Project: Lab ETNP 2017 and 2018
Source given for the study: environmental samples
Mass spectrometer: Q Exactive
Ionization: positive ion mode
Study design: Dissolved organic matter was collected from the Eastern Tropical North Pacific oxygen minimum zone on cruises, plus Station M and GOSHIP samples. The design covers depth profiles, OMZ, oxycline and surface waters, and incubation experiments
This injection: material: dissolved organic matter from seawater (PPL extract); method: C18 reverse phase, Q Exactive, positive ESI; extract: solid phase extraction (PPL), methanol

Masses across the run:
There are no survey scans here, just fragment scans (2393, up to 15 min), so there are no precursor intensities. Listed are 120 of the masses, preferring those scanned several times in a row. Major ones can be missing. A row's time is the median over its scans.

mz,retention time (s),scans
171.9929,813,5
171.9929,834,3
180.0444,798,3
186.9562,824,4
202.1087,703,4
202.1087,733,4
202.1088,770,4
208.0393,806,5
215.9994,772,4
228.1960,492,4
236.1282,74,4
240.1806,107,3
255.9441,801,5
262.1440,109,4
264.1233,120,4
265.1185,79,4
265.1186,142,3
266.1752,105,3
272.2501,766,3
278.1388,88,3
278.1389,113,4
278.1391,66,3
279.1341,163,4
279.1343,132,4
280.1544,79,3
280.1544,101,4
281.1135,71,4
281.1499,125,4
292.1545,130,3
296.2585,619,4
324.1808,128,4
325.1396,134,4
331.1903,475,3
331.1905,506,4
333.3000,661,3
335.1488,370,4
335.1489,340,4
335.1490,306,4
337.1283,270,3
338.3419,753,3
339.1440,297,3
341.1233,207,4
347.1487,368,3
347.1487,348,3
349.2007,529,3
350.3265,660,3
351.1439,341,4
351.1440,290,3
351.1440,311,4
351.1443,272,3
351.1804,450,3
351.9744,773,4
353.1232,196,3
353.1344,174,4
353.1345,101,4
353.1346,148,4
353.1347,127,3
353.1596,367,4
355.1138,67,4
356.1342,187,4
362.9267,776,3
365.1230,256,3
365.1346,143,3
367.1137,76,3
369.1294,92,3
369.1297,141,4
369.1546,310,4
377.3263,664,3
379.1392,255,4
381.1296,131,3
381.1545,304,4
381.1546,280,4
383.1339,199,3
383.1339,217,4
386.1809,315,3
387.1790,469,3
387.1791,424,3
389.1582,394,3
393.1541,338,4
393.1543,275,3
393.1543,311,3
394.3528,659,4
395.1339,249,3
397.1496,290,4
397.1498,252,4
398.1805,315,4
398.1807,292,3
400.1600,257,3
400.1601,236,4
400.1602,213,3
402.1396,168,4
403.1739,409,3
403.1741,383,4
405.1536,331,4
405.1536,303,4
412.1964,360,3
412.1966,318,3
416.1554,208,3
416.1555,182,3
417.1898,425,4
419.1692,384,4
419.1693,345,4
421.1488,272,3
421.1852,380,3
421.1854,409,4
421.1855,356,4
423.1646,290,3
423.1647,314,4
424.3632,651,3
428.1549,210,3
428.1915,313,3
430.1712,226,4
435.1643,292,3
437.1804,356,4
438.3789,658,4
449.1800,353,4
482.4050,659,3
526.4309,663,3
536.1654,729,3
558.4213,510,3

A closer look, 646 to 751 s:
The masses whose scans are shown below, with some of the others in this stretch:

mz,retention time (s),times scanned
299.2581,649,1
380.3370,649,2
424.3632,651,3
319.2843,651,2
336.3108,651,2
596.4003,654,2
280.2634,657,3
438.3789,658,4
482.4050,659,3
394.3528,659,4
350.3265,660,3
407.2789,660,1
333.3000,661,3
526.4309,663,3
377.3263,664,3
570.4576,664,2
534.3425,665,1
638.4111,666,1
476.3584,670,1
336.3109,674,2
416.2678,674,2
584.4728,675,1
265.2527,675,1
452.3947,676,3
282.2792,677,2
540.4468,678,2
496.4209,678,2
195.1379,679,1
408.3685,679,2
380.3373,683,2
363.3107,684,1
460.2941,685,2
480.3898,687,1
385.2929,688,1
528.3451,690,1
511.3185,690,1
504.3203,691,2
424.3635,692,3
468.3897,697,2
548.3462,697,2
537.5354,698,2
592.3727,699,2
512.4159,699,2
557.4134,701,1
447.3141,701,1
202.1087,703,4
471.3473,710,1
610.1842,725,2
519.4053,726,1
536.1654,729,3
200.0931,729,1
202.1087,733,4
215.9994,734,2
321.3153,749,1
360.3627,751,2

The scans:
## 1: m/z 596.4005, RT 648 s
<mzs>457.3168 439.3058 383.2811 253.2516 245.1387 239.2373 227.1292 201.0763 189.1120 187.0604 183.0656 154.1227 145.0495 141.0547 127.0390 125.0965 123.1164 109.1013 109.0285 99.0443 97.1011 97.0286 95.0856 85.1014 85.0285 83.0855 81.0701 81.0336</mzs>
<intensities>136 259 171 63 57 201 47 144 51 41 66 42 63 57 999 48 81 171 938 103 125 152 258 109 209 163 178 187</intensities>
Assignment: C29H58NO11+; most likely C29H54O11 as [M+NH4]+. No structure assigned. Likely class: Saccharolipids.
Peaks:
  245.1387 C12H21O5+
  239.2373 C16H31O+
  201.0763 C9H13O5+
  189.1120 C9H17O4+
  187.0604 C8H11O5+
  183.0656 C9H11O4+
  154.1227 C9H16NO+
  145.0495 C6H9O4+
  141.0547 C7H9O3+
  127.0390 C6H7O3+
  125.0965 C8H13O+
  123.1164 C9H15+
  109.1013 C8H13+
  109.0285 C6H5O2+
  99.0443 C5H7O2+
  97.1011 C7H13+
  97.0286 C5H5O2+
  95.0856 C7H11+
  85.1014 C6H13+
  85.0285 C4H5O2+
  83.0855 C6H11+
  81.0701 C6H9+
  81.0336 C5H5O+

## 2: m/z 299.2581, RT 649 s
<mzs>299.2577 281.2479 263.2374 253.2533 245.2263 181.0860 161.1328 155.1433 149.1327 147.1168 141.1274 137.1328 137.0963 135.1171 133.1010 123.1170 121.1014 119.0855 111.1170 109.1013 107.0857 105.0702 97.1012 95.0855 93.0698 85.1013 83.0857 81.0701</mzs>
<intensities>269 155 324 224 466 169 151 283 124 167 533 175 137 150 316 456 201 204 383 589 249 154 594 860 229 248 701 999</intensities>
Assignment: Level 3: related to FA 18:2, with +H2O (+18.0106 Da). That gives C18H35O3+. Probably water added: a hydrated form, or a less dehydrated ion of the same compound; the site is not known. The formula is firmer than the structure.
Peaks:
  299.2577 C18H35O3+ precursor
  281.2479 C18H33O2+
  263.2374 C18H31O+
  245.2263 C18H29+
  161.1328 C12H17+
  155.1433 C10H19O+
  149.1327 C11H17+
  147.1168 C11H15+
  141.1274 C9H17O+
  137.1328 C10H17+
  137.0963 C9H13O+
  135.1171 C10H15+
  133.1010 C10H13+
  123.1170 C9H15+
  121.1014 C9H13+
  119.0855 C9H11+
  111.1170 C8H15+
  109.1013 C8H13+
  107.0857 C8H11+
  105.0702 C8H9+
  97.1012 C7H13+
  95.0855 C7H11+
  93.0698 C7H9+
  85.1013 C6H13+
  83.0857 C6H11+
  81.0701 C6H9+

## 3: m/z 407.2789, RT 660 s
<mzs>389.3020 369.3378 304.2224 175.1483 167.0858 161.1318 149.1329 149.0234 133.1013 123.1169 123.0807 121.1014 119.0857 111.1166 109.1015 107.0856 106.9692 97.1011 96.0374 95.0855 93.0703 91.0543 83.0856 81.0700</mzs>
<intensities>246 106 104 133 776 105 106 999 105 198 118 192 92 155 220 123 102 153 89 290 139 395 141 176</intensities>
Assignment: C24H39O5+; most likely C24H38O5 as [M+H]+. No structure assigned.
Peaks:
  175.1483 C13H19+
  167.0858 C13H11+
  161.1318 C12H17+
  149.1329 C11H17+
  149.0234 C8H5O3+
  133.1013 C10H13+
  123.1169 C9H15+
  123.0807 C8H11O+
  121.1014 C9H13+
  119.0857 C9H11+
  111.1166 C8H15+
  109.1015 C8H13+
  107.0856 C8H11+
  97.1011 C7H13+
  95.0855 C7H11+
  93.0703 C7H9+
  91.0543 C7H7+
  83.0856 C6H11+
  81.0700 C6H9+

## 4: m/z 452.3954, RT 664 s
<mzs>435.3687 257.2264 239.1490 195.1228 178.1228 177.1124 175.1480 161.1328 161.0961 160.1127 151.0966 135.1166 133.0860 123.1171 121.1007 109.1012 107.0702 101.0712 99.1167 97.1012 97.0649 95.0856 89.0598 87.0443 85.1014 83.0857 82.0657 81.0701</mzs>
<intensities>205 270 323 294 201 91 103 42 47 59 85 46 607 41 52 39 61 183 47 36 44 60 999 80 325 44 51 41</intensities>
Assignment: Composition C24H54NO6+; not identified further. Likely class: Organooxygen compounds.
Peaks:
  435.3687 C24H51O6+
  239.1490 C10H23O6+
  195.1228 C8H19O5+
  178.1228 C11H16NO+
  175.1480 C13H19+
  161.1328 C12H17+
  161.0961 C11H13O+
  160.1127 C11H14N+
  151.0966 C6H15O4+
  135.1166 C10H15+
  123.1171 C9H15+
  121.1007 C9H13+
  107.0702 C4H11O3+
  99.1167 C7H15+
  97.0649 C6H9O+
  95.0856 C7H11+
  87.0443 C4H7O2+
  85.1014 C6H13+
  83.0857 C6H11+
  81.0701 C6H9+

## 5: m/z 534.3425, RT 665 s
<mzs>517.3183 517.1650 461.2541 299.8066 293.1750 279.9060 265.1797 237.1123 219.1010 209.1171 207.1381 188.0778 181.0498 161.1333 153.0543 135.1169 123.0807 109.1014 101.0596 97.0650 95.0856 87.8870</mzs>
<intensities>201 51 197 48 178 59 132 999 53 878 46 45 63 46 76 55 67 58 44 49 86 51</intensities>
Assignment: C30H48NO7+; most likely C30H44O7 as [M+NH4]+. No structure assigned.
Peaks:
  461.2541 C26H37O7+
  293.1750 C17H25O4+
  265.1797 C16H25O3+
  237.1123 C13H17O4+
  219.1010 C13H15O3+
  209.1171 C12H17O3+
  207.1381 C13H19O2+
  181.0498 C9H9O4+
  161.1333 C12H17+
  153.0543 C8H9O3+
  135.1169 C10H15+
  123.0807 C8H11O+
  109.1014 C8H13+
  101.0596 C5H9O2+
  97.0650 C6H9O+
  95.0856 C7H11+

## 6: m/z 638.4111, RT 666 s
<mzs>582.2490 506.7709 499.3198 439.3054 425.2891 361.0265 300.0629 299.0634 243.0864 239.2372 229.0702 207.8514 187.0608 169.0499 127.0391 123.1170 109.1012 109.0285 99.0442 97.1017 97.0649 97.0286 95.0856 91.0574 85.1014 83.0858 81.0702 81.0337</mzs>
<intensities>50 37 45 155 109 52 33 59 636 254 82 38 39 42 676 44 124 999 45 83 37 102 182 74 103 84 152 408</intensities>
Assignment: C31H60NO12+; most likely C31H56O12 as [M+NH4]+. No structure assigned. Likely class: Saccharolipids.
Peaks:
  243.0864 C11H15O6+
  239.2372 C16H31O+
  229.0702 C10H13O6+
  169.0499 C8H9O4+
  127.0391 C6H7O3+
  123.1170 C9H15+
  109.1012 C8H13+
  109.0285 C6H5O2+
  99.0442 C5H7O2+
  97.1017 C7H13+
  97.0286 C5H5O2+
  95.0856 C7H11+
  85.1014 C6H13+
  83.0858 C6H11+
  81.0702 C6H9+
  81.0337 C5H5O+

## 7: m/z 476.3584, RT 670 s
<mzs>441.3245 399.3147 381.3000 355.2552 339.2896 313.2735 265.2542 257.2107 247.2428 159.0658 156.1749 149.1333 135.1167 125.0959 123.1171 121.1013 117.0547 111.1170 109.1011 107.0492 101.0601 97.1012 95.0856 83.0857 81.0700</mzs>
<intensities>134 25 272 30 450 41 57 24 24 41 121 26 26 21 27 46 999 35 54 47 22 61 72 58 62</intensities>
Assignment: C25H50NO7+; most likely C25H46O7 as [M+NH4]+. No structure assigned.
Peaks:
  381.3000 C23H41O4+
  339.2896 C21H39O3+
  313.2735 C19H37O3+
  159.0658 C7H11O4+
  156.1749 C10H22N+
  121.1013 C9H13+
  117.0547 C5H9O3+
  109.1011 C8H13+
  107.0492 C7H7O+
  97.1012 C7H13+
  95.0856 C7H11+
  83.0857 C6H11+
  81.0700 C6H9+
Candidates for C25H46O7 [M+NH4]+, with the chance of each:
  CCCCCCCCCCCCCCCC(CC(=O)OC(CO)COC(C)=O)OC(C)=O 9%
  none of these 91%

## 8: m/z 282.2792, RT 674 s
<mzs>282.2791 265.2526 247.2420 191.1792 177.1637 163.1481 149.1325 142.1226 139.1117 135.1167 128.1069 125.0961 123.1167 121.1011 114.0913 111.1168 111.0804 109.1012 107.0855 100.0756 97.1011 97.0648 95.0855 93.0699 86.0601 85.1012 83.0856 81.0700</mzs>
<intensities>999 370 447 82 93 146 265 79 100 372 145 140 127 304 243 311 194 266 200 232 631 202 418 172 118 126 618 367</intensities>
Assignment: A weak lead: FA 18:1 amide, C18H35NO, [M+H]+.
Peaks:
  282.2791 C18H36NO+ precursor
  265.2526 C18H33O+
  247.2420 C18H31+
  149.1325 C11H17+
  142.1226 C8H16NO+
  139.1117 C9H15O+
  135.1167 C10H15+
  128.1069 C7H14NO+
  125.0961 C8H13O+
  123.1167 C9H15+
  121.1011 C9H13+
  114.0913 C6H12NO+
  111.1168 C8H15+
  111.0804 C7H11O+
  109.1012 C8H13+
  107.0855 C8H11+
  100.0756 C5H10NO+
  97.1011 C7H13+
  97.0648 C6H9O+
  95.0855 C7H11+
  93.0699 C7H9+
  86.0601 C4H8NO+
  85.1012 C6H13+
  83.0856 C6H11+
  81.0700 C6H9+

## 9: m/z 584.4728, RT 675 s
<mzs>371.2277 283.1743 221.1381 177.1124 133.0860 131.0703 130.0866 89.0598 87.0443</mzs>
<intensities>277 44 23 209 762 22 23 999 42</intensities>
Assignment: Tentatively CCCCCCCCCCCCCCOCCOCCOCCOCCOCCOCCOCCOCCO or a related isomer (C30H62O9, [M+NH4]+). Likely class: Organooxygen compounds.
Peaks:
  371.2277 C16H35O9+
  177.1124 C8H17O4+
  133.0860 C6H13O3+
  89.0598 C4H9O2+
  87.0443 C4H7O2+

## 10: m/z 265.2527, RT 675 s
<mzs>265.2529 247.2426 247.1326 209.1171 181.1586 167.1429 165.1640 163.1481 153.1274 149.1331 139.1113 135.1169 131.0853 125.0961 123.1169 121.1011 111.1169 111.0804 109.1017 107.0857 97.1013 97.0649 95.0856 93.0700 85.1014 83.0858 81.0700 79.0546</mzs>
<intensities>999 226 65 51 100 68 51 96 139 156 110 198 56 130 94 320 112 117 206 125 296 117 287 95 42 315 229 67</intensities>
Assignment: Appears at about the same time as scan 8, and together they fit one molecule, C18H35NO, as [M+H]+ there and [M+H-NH3]+ here. The ion is then C18H33O+.
Peaks:
  265.2529 C18H33O+ precursor
  247.2426 C18H31+
  181.1586 C12H21O+
  167.1429 C11H19O+
  165.1640 C12H21+
  163.1481 C12H19+
  153.1274 C10H17O+
  149.1331 C11H17+
  139.1113 C9H15O+
  135.1169 C10H15+
  125.0961 C8H13O+
  123.1169 C9H15+
  121.1011 C9H13+
  111.1169 C8H15+
  111.0804 C7H11O+
  109.1017 C8H13+
  107.0857 C8H11+
  97.1013 C7H13+
  97.0649 C6H9O+
  95.0856 C7H11+
  93.0700 C7H9+
  85.1014 C6H13+
  83.0858 C6H11+
  81.0700 C6H9+
  79.0546 C6H7+

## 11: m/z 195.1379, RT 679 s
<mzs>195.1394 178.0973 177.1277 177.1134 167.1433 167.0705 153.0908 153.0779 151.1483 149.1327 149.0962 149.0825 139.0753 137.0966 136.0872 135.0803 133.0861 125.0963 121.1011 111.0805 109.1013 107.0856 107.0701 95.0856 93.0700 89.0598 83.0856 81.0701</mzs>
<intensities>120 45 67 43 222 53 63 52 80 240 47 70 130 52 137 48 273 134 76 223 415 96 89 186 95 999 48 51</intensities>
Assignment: C12H19O2+; most likely C12H18O2 as [M+H]+. No structure assigned.
Peaks:
  195.1394 C12H19O2+ precursor
  177.1277 C12H17O+
  167.1433 C11H19O+
  153.0908 C9H13O2+
  151.1483 C11H19+
  149.1327 C11H17+
  149.0962 C10H13O+
  139.0753 C8H11O2+
  137.0966 C9H13O+
  135.0803 C9H11O+
  125.0963 C8H13O+
  121.1011 C9H13+
  111.0805 C7H11O+
  109.1013 C8H13+
  107.0856 C8H11+
  95.0856 C7H11+
  93.0700 C7H9+
  83.0856 C6H11+
  81.0701 C6H9+

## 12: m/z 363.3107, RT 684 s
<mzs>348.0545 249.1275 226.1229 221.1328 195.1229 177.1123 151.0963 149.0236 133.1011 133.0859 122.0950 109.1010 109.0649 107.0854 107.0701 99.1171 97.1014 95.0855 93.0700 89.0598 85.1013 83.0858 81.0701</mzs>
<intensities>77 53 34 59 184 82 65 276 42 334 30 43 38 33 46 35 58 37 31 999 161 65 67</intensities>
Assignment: Tentatively 3,6,9,12-Tetraoxatetracosan-1-ol, CCCCCCCCCCCCOCCOCCOCCOCCO or a related isomer (C20H42O5, [M+H]+). Likely class: Organooxygen compounds.
Peaks:
  195.1229 C8H19O5+
  151.0963 C6H15O4+
  133.1011 C10H13+
  109.1010 C8H13+
  107.0701 C4H11O3+
  97.1014 C7H13+
  85.1013 C6H13+
  83.0858 C6H11+
  81.0701 C6H9+
Candidates for C20H42O5 [M+H]+, with the chance of each:
  3,6,9,12-Tetraoxatetracosan-1-ol, CCCCCCCCCCCCOCCOCCOCCOCCO 29%
  2-[2-[2-[2-(3-methylundecoxy)ethoxy]ethoxy]ethoxy]ethanol, CCCCCCCCC(C)CCOCCOCCOCCOCCO 3%
  none of these 68%

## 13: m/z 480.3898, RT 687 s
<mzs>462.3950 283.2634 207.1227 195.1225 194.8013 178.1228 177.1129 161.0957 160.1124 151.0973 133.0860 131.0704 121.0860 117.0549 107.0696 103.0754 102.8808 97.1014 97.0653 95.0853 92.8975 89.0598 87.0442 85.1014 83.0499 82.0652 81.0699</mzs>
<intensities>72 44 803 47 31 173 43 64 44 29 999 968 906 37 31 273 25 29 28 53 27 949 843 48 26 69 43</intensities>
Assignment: C25H54NO7+; most likely C25H50O7 as [M+NH4]+. No structure assigned.
Peaks:
  207.1227 C9H19O5+
  195.1225 C8H19O5+
  178.1228 C11H16NO+
  161.0957 C11H13O+
  160.1124 C11H14N+
  131.0704 C6H11O3+
  121.0860 C5H13O3+
  103.0754 C5H11O2+
  95.0853 C7H11+
  87.0442 C4H7O2+
  85.1014 C6H13+
  81.0699 C6H9+

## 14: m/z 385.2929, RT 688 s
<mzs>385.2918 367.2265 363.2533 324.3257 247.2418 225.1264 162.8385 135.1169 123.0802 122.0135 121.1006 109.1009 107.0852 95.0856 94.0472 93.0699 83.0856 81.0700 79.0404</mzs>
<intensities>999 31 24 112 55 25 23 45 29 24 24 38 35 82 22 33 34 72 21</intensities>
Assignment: Appears at about the same time as scan 12, and the two masses fit one molecule, C20H42O5, as [M+H]+ there and [M+Na]+ here. The ion is then C20H42NaO5+.
Peaks:
  385.2918 C20H42NaO5+ precursor
  247.2418 C18H31+
  135.1169 C10H15+
  123.0802 C8H11O+
  121.1006 C9H13+
  109.1009 C8H13+
  107.0852 C8H11+
  95.0856 C7H11+
  93.0699 C7H9+
  83.0856 C6H11+
  81.0700 C6H9+

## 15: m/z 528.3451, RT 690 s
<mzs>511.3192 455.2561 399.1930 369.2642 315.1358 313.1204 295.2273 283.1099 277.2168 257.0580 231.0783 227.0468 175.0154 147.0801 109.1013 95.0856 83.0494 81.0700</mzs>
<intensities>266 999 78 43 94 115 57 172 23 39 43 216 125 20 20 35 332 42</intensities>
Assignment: C28H51NO6P+; most likely C28H47O6P as [M+NH4]+. No structure assigned.
Peaks:
  511.3192 C28H48O6P+
  455.2561 C24H40O6P+
  399.1930 C20H32O6P+
  315.1358 C15H24O5P+
  313.1204 C15H22O5P+
  295.2273 C18H31O3+
  283.1099 C14H20O4P+
  231.0783 C10H16O4P+
  227.0468 C10H12O4P+
  175.0154 C6H8O4P+
  83.0494 C5H7O+
  81.0700 C6H9+

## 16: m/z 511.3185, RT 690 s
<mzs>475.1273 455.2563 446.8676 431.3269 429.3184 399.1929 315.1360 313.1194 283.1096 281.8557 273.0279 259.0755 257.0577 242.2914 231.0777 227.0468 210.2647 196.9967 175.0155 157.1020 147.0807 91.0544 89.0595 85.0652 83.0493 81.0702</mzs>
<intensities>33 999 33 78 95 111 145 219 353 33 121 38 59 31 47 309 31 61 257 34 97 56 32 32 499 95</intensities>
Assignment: Appears at about the same time as scan 15, and the two masses fit one molecule, C28H47O6P, as [M+NH4]+ there and [M+H]+ here. So this ion is probably C28H48O6P+.
Peaks:
  455.2563 C24H40O6P+
  399.1929 C20H32O6P+
  315.1360 C15H24O5P+
  313.1194 C15H22O5P+
  283.1096 C14H20O4P+
  257.0577 C11H14O5P+
  231.0777 C10H16O4P+
  227.0468 C10H12O4P+
  175.0155 C6H8O4P+
  147.0807 C10H11O+
  91.0544 C7H7+
  83.0493 C5H7O+
  81.0702 C6H9+

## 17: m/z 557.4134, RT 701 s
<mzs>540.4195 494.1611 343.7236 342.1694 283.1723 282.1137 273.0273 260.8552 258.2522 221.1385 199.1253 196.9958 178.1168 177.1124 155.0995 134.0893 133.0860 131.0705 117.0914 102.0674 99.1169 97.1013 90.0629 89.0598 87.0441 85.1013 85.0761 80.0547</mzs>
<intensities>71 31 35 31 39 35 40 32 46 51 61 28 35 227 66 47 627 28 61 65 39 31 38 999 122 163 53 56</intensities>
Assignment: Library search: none. Formula: undetermined. Low-mass fragments fit 133.0860 C6H13O3+, 117.0914 C6H13O2+, 89.0598 C4H9O2+, 87.0441 C4H7O2+, 85.1013 C6H13+, 85.0761 C4H9N2+. Often a marker: 133.0860 (polyethylene glycol unit), 89.0598 (polyethylene glycol unit); isomers are possible.

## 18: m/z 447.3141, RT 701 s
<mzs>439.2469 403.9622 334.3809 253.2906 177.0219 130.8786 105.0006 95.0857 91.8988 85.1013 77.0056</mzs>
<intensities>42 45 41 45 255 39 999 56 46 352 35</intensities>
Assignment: C24H47O5S+; most likely C24H46O5S as [M+H]+. No structure assigned.
Peaks:
  177.0219 C6H9O4S+
  105.0006 C3H5O2S+
  95.0857 C7H11+
  85.1013 C6H13+

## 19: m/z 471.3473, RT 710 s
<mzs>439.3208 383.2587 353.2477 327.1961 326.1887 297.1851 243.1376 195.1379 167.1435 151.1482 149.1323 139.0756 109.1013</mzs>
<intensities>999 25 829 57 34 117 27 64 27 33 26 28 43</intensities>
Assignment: Composition C30H47O4+; not identified further.
Peaks:
  439.3208 C29H43O3+
  353.2477 C24H33O2+
  327.1961 C21H27O3+
  297.1851 C20H25O2+
  195.1379 C12H19O2+
  109.1013 C8H13+

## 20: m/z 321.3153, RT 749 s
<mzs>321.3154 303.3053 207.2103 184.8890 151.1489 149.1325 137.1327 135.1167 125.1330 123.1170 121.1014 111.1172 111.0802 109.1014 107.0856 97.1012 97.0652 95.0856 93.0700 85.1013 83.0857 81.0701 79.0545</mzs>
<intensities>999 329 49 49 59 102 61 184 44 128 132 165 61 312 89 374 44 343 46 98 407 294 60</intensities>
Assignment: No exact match. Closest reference: FA 18:1 ([M+H-H2O]+ 265.2526), shifted by +56.0626 (+C4H8). Ion formula C22H41O+. Most simply C4H8 more (longer chain), position undetermined. The link is tentative.
Peaks:
  321.3154 C22H41O+ precursor
  303.3053 C22H39+
  207.2103 C15H27+
  151.1489 C11H19+
  149.1325 C11H17+
  137.1327 C10H17+
  135.1167 C10H15+
  125.1330 C9H17+
  123.1170 C9H15+
  121.1014 C9H13+
  111.1172 C8H15+
  111.0802 C7H11O+
  109.1014 C8H13+
  107.0856 C8H11+
  97.1012 C7H13+
  97.0652 C6H9O+
  95.0856 C7H11+
  93.0700 C7H9+
  85.1013 C6H13+
  83.0857 C6H11+
  81.0701 C6H9+
  79.0545 C6H7+

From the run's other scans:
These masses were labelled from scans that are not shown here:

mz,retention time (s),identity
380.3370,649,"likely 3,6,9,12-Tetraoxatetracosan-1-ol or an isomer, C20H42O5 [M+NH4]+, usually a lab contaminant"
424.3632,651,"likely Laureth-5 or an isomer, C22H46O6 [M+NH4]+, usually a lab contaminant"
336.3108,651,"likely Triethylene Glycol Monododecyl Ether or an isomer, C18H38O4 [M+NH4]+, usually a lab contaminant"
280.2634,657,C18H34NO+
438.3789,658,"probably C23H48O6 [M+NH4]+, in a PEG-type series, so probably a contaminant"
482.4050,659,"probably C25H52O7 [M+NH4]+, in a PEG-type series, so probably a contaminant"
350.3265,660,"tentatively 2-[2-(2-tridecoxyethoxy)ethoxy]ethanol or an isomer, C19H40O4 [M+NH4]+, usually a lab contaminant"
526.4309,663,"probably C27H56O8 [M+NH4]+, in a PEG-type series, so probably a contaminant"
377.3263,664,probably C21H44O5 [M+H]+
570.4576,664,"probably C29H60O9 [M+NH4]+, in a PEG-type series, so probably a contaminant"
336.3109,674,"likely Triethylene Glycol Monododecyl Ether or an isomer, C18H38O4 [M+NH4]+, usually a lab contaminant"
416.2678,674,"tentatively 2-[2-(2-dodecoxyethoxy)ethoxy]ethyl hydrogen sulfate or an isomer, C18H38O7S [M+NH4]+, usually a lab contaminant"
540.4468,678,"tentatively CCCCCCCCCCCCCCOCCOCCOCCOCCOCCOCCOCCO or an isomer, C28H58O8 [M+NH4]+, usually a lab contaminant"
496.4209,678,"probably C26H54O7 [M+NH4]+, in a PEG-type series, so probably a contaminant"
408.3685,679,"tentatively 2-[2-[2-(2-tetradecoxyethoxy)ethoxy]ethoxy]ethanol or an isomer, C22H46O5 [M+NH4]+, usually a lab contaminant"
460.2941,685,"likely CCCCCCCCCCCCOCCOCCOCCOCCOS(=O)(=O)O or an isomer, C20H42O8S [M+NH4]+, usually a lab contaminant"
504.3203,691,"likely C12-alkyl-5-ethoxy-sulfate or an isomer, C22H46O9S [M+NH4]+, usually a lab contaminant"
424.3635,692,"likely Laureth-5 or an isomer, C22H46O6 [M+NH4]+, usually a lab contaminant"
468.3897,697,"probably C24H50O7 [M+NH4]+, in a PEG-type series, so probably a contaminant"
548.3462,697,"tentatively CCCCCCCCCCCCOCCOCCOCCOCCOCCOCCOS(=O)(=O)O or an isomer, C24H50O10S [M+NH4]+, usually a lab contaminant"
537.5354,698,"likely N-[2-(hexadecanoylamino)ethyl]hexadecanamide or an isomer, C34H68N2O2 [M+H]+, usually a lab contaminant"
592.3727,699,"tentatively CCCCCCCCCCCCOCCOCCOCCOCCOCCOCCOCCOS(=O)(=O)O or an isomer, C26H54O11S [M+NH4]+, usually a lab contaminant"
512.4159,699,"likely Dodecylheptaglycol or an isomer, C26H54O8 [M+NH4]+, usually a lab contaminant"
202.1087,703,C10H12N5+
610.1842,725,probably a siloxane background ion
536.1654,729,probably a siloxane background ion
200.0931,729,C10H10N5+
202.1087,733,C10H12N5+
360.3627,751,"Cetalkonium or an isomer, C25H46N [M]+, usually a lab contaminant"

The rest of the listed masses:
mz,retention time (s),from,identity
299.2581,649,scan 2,C18H35O3+
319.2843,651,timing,"probably [M+H]+ of the molecule that gives 336.3108 (likely Triethylene Glycol Monododecyl Ether or an isomer), usually a lab contaminant"
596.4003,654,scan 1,probably C29H54O11 [M+NH4]+
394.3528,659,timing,probably [M+NH4]+ of the molecule that gives 377.3263 (C21H44O5)
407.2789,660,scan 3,probably C24H38O5 [M+H]+
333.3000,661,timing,"probably [M+H]+ of the molecule that gives 350.3265 (tentatively 2-[2-(2-tridecoxyethoxy)ethoxy]ethanol or an isomer), usually a lab contaminant"
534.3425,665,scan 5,probably C30H44O7 [M+NH4]+
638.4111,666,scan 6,probably C31H56O12 [M+NH4]+
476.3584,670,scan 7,probably C25H46O7 [M+NH4]+
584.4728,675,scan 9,"tentatively CCCCCCCCCCCCCCOCCOCCOCCOCCOCCOCCOCCOCCO or an isomer, C30H62O9 [M+NH4]+, usually a lab contaminant"
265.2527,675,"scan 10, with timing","probably [M+H-NH3]+ of the molecule that gives 282.2792 (tentatively FA 18:1 amide), usually a lab contaminant"
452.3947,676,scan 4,"C24H54NO6+, in a PEG-type series, so probably a contaminant"
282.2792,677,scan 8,"tentatively FA 18:1 amide, C18H35NO [M+H]+, usually a lab contaminant"
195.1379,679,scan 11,probably C12H18O2 [M+H]+
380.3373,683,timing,"probably [M+NH4]+ of the molecule that gives 363.3107 (tentatively 3,6,9,12-Tetraoxatetracosan-1-ol or an isomer), usually a lab contaminant"
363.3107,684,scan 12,"tentatively 3,6,9,12-Tetraoxatetracosan-1-ol or an isomer, C20H42O5 [M+H]+, usually a lab contaminant"
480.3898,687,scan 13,probably C25H50O7 [M+NH4]+
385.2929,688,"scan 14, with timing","probably [M+Na]+ of the molecule that gives 363.3107 (tentatively 3,6,9,12-Tetraoxatetracosan-1-ol or an isomer), usually a lab contaminant"
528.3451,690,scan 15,probably C28H47O6P [M+NH4]+
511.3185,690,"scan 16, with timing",probably [M+H]+ of the molecule that gives 528.3451 (C28H47O6P)
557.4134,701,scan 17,unassigned
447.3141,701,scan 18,probably C24H46O5S [M+H]+
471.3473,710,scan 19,C30H47O4+
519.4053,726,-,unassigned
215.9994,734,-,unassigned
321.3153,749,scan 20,C22H41O+

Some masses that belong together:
- At 651 s, 2 masses probably come from one molecule, likely Triethylene Glycol Monododecyl Ether or an isomer (C18H38O4), usually a lab contaminant: 336.3108 [M+NH4]+ and 319.2843 [M+H]+.
- At 660 s, 2 masses probably come from one molecule, tentatively 2-[2-(2-tridecoxyethoxy)ethoxy]ethanol or an isomer (C19H40O4), usually a lab contaminant: 350.3265 [M+NH4]+ and 333.3000 [M+H]+.
- At 664 s, 2 masses probably come from one molecule, C21H44O5: 377.3263 [M+H]+ and 394.3528 [M+NH4]+.
- At 677 s, 2 masses probably come from one molecule, tentatively FA 18:1 amide (C18H35NO), usually a lab contaminant: 282.2792 [M+H]+ and 265.2527 [M+H-NH3]+.
- At 684 s, 3 masses probably come from one molecule, tentatively 3,6,9,12-Tetraoxatetracosan-1-ol or an isomer (C20H42O5), usually a lab contaminant: 363.3107 [M+H]+, 385.2929 [M+Na]+ and 380.3373 [M+NH4]+.
- At 690 s, 2 masses probably come from one molecule, C28H47O6P: 528.3451 [M+NH4]+ and 511.3185 [M+H]+.